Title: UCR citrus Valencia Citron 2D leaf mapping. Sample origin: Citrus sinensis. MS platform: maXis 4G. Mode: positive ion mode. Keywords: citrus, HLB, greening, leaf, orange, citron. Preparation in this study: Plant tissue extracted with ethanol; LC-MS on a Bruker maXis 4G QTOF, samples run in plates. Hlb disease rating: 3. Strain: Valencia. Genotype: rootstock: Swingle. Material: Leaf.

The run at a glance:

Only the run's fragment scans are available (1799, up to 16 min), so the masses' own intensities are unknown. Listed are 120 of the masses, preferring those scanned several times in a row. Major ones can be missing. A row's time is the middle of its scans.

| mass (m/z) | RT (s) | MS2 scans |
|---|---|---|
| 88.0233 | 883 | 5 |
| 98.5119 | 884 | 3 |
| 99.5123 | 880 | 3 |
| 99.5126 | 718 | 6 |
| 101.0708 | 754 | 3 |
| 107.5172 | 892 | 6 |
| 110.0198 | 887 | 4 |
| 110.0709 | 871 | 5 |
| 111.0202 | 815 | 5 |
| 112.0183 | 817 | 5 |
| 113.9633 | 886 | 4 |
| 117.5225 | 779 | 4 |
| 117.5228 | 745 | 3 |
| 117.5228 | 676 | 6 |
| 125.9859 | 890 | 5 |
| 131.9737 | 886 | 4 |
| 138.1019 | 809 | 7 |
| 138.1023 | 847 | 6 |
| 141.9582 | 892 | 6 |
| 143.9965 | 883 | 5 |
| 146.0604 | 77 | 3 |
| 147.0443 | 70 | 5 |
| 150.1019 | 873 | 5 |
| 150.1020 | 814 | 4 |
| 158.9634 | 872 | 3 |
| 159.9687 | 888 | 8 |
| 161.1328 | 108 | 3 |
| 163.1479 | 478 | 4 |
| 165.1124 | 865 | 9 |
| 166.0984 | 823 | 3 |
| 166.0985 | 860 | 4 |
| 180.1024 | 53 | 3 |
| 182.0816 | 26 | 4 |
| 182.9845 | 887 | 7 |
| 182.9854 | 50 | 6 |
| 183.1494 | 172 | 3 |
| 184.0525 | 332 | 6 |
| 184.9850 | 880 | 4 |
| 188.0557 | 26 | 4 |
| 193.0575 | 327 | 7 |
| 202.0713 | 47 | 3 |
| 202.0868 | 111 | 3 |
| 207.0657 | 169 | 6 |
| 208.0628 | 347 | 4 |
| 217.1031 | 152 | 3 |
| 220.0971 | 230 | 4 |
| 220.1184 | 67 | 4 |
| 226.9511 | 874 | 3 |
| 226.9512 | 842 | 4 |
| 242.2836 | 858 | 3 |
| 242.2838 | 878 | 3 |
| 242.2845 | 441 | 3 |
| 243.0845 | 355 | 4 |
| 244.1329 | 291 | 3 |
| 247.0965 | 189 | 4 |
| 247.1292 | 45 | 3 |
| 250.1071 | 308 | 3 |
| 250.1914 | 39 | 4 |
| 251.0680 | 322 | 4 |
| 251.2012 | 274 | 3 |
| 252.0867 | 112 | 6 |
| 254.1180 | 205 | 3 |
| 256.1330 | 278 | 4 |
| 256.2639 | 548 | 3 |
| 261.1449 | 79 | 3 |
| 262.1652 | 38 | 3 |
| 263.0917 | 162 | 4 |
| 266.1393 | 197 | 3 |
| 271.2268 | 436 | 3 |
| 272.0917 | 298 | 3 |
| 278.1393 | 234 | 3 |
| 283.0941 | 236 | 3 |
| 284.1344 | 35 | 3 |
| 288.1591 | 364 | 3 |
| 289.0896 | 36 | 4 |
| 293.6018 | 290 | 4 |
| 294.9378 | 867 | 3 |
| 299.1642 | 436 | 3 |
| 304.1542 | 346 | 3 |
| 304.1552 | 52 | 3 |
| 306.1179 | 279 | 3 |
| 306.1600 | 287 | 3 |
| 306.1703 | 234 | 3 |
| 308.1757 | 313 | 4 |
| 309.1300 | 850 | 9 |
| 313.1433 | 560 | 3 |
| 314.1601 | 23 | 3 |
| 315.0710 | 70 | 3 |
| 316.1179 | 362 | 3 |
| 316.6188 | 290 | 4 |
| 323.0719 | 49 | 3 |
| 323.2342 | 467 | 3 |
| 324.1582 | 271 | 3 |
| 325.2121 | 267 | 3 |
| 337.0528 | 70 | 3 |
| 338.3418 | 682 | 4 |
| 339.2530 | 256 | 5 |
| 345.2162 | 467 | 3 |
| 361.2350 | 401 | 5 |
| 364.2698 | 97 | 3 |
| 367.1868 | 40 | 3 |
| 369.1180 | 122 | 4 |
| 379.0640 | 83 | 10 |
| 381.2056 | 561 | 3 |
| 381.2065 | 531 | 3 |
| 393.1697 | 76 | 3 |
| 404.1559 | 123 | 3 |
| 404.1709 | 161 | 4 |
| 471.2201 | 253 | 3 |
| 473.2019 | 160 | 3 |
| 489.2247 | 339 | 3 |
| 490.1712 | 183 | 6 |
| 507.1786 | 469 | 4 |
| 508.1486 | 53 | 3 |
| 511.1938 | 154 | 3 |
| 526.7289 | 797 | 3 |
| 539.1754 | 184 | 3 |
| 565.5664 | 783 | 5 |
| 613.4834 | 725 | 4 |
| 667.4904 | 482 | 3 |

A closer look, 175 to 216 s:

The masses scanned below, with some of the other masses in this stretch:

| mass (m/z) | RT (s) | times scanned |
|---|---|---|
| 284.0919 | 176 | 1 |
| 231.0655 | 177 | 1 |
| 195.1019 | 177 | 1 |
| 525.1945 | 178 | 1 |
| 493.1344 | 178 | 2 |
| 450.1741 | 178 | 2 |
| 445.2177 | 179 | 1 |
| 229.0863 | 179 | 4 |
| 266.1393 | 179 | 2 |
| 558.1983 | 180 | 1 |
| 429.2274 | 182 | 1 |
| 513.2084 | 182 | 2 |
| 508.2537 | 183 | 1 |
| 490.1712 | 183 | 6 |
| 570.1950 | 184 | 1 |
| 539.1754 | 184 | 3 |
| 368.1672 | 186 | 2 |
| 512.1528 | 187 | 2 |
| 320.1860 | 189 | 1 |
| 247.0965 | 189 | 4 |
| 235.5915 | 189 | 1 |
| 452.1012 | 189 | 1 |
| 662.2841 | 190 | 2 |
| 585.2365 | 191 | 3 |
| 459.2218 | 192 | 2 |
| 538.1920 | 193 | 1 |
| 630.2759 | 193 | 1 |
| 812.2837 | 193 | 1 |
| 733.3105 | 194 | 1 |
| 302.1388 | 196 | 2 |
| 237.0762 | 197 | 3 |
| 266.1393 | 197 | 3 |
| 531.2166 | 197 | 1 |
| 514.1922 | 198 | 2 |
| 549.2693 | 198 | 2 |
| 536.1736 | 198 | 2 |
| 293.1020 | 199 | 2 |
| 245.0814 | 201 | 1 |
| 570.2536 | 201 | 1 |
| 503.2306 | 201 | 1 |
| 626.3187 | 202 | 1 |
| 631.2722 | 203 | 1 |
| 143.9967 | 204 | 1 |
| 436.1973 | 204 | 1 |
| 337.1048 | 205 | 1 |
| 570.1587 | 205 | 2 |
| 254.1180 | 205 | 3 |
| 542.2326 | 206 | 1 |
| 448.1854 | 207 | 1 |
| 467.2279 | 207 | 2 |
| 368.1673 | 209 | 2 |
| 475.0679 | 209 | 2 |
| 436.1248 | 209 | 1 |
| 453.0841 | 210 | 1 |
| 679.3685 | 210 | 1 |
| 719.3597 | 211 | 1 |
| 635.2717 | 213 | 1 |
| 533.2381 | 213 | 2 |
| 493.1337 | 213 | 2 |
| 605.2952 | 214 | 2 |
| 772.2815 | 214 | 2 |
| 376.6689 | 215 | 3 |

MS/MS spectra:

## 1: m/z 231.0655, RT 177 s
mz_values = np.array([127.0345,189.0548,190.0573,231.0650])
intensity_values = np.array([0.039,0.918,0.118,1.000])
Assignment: Ion formula C13H11O4+; adduct and structure open. A better scan would help confirm this.

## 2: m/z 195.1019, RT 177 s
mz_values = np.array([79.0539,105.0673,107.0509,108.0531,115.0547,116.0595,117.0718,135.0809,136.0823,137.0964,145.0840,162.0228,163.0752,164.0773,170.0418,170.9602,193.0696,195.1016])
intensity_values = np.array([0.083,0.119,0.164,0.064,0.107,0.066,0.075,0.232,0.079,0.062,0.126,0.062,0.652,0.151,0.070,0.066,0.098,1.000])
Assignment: Likely formula C11H14O3 ([M+H]+, ion C11H15O3+).

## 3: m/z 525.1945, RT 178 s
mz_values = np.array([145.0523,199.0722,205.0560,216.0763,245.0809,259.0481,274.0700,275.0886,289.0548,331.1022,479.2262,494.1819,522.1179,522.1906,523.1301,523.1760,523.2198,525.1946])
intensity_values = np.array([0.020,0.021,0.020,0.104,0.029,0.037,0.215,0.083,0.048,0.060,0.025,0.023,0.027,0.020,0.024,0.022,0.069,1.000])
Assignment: Ion formula probably C23H34NaO12+. A better scan would help confirm this.

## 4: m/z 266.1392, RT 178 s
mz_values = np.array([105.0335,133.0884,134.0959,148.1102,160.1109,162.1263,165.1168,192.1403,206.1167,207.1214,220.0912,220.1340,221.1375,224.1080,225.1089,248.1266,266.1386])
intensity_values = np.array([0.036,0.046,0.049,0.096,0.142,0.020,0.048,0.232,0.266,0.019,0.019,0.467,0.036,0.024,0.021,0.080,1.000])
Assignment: Ion formula C14H20NO4+; adduct and structure open. Class: Carboxylic acids and derivatives.

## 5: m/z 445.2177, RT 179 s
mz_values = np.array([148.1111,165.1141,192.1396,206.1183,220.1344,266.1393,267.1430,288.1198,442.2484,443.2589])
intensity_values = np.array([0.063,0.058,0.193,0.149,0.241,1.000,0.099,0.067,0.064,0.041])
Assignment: Likely formula C20H29NO9 ([M+NH4]+, ion C20H33N2O9+). This ion alone may not settle the call.

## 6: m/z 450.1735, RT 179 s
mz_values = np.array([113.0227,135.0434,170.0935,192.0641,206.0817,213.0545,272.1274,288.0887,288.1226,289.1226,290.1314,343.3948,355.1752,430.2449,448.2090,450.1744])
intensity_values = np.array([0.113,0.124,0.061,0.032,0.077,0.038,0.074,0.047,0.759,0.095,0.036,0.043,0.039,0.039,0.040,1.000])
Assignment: Comes out with scan 5, and together they fit one molecule, C20H29NO9, as [M+NH4]+ there and [M+Na]+ here. So this ion is probably C20H29NNaO9+.

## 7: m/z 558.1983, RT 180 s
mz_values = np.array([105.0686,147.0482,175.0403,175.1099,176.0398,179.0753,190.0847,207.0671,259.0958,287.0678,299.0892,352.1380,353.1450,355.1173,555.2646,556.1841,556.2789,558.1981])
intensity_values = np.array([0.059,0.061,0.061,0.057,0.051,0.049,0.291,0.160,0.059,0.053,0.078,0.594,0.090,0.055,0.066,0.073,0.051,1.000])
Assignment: Ion formula probably C28H32NO11+. A better scan would help confirm this.

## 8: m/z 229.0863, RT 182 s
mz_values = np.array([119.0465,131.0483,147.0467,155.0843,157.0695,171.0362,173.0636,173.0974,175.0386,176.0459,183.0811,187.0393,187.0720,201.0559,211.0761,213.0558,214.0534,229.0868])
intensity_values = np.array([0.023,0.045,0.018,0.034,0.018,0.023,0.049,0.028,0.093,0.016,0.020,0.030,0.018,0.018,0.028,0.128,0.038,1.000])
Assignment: Ion formula C14H13O3+; adduct and structure open. Class: Coumarins and derivatives.
Chance of each structure for C14H12O3 [M+H]+: 2-prop-1-en-2-yl-2,3-dihydrofuro[2,3-g]chromen-6-one, C=C(C)C1Cc2cc3oc(=O)ccc3cc2O1 0.09 | angenomalin, C=C(C)C1Cc2c(ccc3ccc(=O)oc23)O1 0.07 | something else 0.84

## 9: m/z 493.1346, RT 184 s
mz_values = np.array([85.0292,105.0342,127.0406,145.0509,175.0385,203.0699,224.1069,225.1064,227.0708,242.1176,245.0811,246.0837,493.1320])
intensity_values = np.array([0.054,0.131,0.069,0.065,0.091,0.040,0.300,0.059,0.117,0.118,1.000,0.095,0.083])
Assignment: Ion formula C23H25O12+; adduct and structure open.

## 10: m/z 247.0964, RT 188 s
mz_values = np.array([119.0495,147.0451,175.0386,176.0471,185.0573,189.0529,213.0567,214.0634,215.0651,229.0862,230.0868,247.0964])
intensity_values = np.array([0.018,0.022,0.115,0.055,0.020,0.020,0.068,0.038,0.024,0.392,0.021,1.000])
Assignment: [M+H]+ of C14H14O4. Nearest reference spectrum Marmesin, CC(C)(O)C1Cc2cc3ccc(=O)oc3cc2O1; the fit is partial, so an isomer is as likely. Could also be Aegelinol (CC1(C)Oc2cc3oc(=O)ccc3cc2CC1O).

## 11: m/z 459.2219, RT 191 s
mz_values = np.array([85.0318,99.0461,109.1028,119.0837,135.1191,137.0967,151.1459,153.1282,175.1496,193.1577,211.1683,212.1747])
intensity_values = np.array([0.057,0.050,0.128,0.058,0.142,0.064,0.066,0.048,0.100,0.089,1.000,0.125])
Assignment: Likely formula C22H34O10 ([M+H]+, ion C22H35O10+). Class: Fatty Acyls.
Chance of each structure for C22H34O10 [M+H]+: CC1=CC(=O)CC(C)(C)C1CCC(C)OC1OC(COC(=O)CC(=O)O)C(O)C(O)C1O 0.37 | CC1=C(CCC(C)OC2OC(COC(=O)CC(=O)O)C(O)C(O)C2O)C(C)(C)CCC1=O (in silico) 0.03 | something else 0.60

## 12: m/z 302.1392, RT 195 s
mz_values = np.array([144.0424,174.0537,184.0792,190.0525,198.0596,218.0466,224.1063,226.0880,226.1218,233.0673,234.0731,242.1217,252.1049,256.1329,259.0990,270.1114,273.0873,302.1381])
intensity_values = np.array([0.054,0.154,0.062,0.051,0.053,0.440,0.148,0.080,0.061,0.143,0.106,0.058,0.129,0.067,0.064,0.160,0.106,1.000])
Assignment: Likely formula C17H19NO4 ([M+H]+, ion C17H20NO4+).

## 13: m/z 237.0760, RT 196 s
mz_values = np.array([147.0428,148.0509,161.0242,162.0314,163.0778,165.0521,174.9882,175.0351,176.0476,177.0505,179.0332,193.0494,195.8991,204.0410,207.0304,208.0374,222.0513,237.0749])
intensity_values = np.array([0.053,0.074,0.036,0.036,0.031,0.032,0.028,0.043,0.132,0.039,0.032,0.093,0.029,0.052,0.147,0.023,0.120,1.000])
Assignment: Likely formula C12H12O5 ([M+H]+, ion C12H13O5+).

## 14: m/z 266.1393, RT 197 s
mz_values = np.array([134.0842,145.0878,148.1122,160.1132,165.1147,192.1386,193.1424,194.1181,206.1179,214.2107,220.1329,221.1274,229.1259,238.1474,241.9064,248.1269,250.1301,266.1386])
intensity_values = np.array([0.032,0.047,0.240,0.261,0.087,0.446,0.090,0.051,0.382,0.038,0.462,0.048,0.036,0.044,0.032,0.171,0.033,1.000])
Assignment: C14H19NO4, [M+H]+: O(C)CC(=O)N(c1c(C)cccc1C)C(C)C(=O)O or an isomer (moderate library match).

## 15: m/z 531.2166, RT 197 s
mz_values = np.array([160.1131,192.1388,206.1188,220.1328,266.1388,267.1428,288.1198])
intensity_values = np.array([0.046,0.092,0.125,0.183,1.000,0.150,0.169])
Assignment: Ion formula probably C23H35N2O12+. This ion alone may not settle the call.

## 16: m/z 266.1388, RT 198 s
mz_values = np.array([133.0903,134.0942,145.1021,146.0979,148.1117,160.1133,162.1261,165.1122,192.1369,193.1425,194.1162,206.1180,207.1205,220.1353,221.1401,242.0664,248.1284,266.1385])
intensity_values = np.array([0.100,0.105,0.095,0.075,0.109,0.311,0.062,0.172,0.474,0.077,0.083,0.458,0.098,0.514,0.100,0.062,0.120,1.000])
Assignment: C14H19NO4, [M+H]+: COCC(=O)N(c1c(C)cccc1C)C(C)C(=O)O or an isomer (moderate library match).

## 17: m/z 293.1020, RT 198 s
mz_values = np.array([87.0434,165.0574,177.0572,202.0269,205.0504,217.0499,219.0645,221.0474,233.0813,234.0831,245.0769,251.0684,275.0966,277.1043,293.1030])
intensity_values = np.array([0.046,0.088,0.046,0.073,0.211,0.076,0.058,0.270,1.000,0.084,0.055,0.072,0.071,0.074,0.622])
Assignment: Likely formula C15H16O6 ([M+H]+, ion C15H17O6+). Class: Coumarins and derivatives.
Chance of each structure for C15H16O6 [M+H]+: Grandmarin, COc1cc2c(c3oc(=O)ccc13)C(O)C(O)C(C)(C)O2 0.32 | something else 0.68

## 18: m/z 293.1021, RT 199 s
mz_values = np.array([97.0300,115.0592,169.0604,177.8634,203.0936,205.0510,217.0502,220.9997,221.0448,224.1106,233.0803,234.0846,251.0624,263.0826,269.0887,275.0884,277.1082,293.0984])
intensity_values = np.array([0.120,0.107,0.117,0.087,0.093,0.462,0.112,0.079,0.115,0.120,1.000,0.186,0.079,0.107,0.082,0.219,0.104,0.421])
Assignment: Ion formula C15H17O6+; adduct and structure open.

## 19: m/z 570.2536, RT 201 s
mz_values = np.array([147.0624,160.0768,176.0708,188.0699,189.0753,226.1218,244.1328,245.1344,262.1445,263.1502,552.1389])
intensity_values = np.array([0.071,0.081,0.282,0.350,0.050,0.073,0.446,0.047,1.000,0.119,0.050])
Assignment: Likely formula C27H39NO12 ([M+H]+, ion C27H40NO12+).

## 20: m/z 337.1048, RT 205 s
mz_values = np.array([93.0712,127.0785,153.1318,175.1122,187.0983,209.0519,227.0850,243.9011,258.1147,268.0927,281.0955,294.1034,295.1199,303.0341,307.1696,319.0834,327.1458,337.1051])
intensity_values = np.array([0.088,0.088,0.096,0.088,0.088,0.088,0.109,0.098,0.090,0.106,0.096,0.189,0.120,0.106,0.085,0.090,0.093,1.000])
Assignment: Ion formula probably C20H17O5+. A better scan would help confirm this.

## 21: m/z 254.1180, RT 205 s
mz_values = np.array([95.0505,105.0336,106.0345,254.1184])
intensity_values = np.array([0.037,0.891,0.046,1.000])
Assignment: Ion formula probably C16H16NO2+. A better scan would help confirm this.

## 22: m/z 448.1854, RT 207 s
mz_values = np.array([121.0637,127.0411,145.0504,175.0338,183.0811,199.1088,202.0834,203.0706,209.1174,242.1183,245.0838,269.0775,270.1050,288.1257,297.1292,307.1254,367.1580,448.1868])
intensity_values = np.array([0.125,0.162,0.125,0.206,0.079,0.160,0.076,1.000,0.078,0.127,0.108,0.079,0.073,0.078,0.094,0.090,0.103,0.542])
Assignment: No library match. Candidate ion formulas, none certain: C25H26N3O5+, score 0.14.

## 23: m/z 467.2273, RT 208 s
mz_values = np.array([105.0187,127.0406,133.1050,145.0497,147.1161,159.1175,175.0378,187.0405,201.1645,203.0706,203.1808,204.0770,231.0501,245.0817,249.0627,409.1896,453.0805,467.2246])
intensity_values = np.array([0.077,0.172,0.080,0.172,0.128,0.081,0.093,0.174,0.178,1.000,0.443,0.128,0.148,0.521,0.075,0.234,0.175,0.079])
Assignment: Ion formula probably C24H35O9+. A better scan would help confirm this.

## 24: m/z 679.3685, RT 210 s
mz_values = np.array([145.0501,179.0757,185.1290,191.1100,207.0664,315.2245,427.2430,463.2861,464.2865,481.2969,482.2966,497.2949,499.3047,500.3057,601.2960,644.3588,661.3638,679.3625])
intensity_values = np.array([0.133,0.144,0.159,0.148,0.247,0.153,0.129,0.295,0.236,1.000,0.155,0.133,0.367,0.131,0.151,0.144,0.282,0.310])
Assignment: Ion formula probably C36H55O12+. This ion alone may not settle the call.

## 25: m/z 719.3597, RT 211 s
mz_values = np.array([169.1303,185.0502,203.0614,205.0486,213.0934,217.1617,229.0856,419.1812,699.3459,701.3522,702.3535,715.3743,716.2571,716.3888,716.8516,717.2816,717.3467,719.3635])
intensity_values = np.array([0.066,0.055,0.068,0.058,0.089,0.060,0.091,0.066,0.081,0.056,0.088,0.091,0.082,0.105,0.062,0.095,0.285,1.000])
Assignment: Ion formula C36H56NaO13+; adduct and structure open. A better scan would help confirm this.

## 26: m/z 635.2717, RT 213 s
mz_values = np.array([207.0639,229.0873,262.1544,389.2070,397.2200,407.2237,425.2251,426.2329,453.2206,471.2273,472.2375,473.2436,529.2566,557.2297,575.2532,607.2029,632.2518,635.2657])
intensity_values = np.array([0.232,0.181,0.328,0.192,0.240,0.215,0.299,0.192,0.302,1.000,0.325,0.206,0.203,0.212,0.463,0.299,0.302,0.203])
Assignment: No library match. No formula scored well. Precursor loses C2H4O2 to 575.2532.

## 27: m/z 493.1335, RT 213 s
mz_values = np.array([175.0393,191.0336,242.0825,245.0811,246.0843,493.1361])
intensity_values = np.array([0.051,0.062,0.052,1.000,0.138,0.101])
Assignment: Ion formula probably C23H25O12+.

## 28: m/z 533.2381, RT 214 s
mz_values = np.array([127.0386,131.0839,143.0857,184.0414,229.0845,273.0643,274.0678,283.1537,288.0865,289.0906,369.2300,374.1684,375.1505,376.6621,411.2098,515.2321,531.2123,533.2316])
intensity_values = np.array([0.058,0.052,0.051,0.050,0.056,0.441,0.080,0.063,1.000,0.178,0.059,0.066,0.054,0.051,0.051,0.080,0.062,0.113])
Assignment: Ion formula probably C28H37O10+. A better scan would help confirm this.
Chance of each structure for C28H36O10 [M+H]+: Nomilinic acid, CC(=O)OC(CC(=O)O)C1(C)C(C(C)(C)O)CC(=O)C2(C)C1CCC1(C)C(c3ccoc3)OC(=O)C3OC312 0.31 | CC(=O)OC1CC(=O)OC(C)(C)C2CC(=O)C3(C)C(CCC(C)(C(O)c4ccoc4)C34OC4C(=O)O)C12C 0.03 | something else 0.66

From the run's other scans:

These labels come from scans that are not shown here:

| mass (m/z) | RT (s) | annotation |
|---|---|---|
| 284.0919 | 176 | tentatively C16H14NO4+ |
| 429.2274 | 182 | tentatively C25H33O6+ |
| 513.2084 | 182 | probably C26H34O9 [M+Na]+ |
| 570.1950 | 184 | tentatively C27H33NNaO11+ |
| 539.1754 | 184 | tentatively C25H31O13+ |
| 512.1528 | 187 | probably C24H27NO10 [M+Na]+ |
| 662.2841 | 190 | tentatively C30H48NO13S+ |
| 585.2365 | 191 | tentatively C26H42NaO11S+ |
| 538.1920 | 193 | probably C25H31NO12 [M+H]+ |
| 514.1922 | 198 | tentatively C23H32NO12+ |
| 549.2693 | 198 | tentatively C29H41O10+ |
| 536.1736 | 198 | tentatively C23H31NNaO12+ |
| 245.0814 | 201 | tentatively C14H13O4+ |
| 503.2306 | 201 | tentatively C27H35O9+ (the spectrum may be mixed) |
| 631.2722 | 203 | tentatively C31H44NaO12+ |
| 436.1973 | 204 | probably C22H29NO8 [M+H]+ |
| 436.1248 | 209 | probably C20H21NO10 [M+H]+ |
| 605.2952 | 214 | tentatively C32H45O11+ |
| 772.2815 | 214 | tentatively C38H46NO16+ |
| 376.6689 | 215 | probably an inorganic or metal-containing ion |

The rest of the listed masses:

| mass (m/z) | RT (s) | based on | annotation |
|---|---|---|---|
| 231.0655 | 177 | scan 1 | probably C13H11O4+ |
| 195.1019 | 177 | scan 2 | probably C11H14O3 [M+H]+ |
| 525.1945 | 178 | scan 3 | tentatively C23H34NaO12+ |
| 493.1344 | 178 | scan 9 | C23H25O12+ |
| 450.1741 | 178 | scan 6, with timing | probably [M+Na]+ of the molecule that gives 445.2177 (C20H29NO9) |
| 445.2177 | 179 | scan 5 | probably C20H29NO9 [M+NH4]+ |
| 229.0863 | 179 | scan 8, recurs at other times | C14H13O3+ (perhaps background, or a peak's tail) |
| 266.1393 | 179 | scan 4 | C14H20NO4+ |
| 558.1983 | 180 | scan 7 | tentatively C28H32NO11+ |
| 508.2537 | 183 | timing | probably [M+NH4]+ of the molecule that gives 513.2084 (C26H34O9) |
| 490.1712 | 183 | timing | probably [M+H]+ of the molecule that gives 512.1528 (C24H27NO10) |
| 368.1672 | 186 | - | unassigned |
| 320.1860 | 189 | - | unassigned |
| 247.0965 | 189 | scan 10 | tentatively Marmesin or an isomer, C14H14O4 [M+H]+ |
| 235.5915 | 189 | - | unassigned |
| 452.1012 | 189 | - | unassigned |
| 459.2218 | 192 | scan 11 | probably C22H34O10 [M+H]+ |
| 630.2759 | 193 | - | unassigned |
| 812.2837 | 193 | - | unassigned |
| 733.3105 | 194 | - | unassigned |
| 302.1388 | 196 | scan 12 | probably C17H19NO4 [M+H]+ |
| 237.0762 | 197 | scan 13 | probably C12H12O5 [M+H]+ |
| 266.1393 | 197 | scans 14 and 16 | tentatively COCC(=O)N(c1c(C)cccc1C)C(C)C(=O)O or an isomer, C14H19NO4 [M+H]+ |
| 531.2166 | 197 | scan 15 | tentatively C23H35N2O12+ |
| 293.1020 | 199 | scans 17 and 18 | probably C15H16O6 [M+H]+ |
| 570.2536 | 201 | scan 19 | probably C27H39NO12 [M+H]+ |
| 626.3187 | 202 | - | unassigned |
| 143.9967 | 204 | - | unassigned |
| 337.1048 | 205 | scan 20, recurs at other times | tentatively C20H17O5+ (perhaps background, or a peak's tail) |
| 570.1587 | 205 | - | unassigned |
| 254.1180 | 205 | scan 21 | tentatively C16H16NO2+ |
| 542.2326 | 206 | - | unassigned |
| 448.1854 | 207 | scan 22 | unassigned |
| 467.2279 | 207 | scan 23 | tentatively C24H35O9+ |
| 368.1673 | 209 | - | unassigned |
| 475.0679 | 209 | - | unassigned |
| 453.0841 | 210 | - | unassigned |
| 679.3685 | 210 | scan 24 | tentatively C36H55O12+ |
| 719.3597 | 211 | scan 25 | probably C36H56NaO13+ |
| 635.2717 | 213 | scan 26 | unassigned |
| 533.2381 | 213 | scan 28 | tentatively C28H37O10+ |
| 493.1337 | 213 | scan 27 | tentatively C23H25O12+ |

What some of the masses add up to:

- At 179 s, 2 masses probably come from one molecule, C20H29NO9: 445.2177 [M+NH4]+ and 450.1741 [M+Na]+.
- At 182 s, 2 masses probably come from one molecule, C26H34O9: 513.2084 [M+Na]+ and 508.2537 [M+NH4]+.
- At 187 s, 2 masses probably come from one molecule, C24H27NO10: 512.1528 [M+Na]+ and 490.1712 [M+H]+.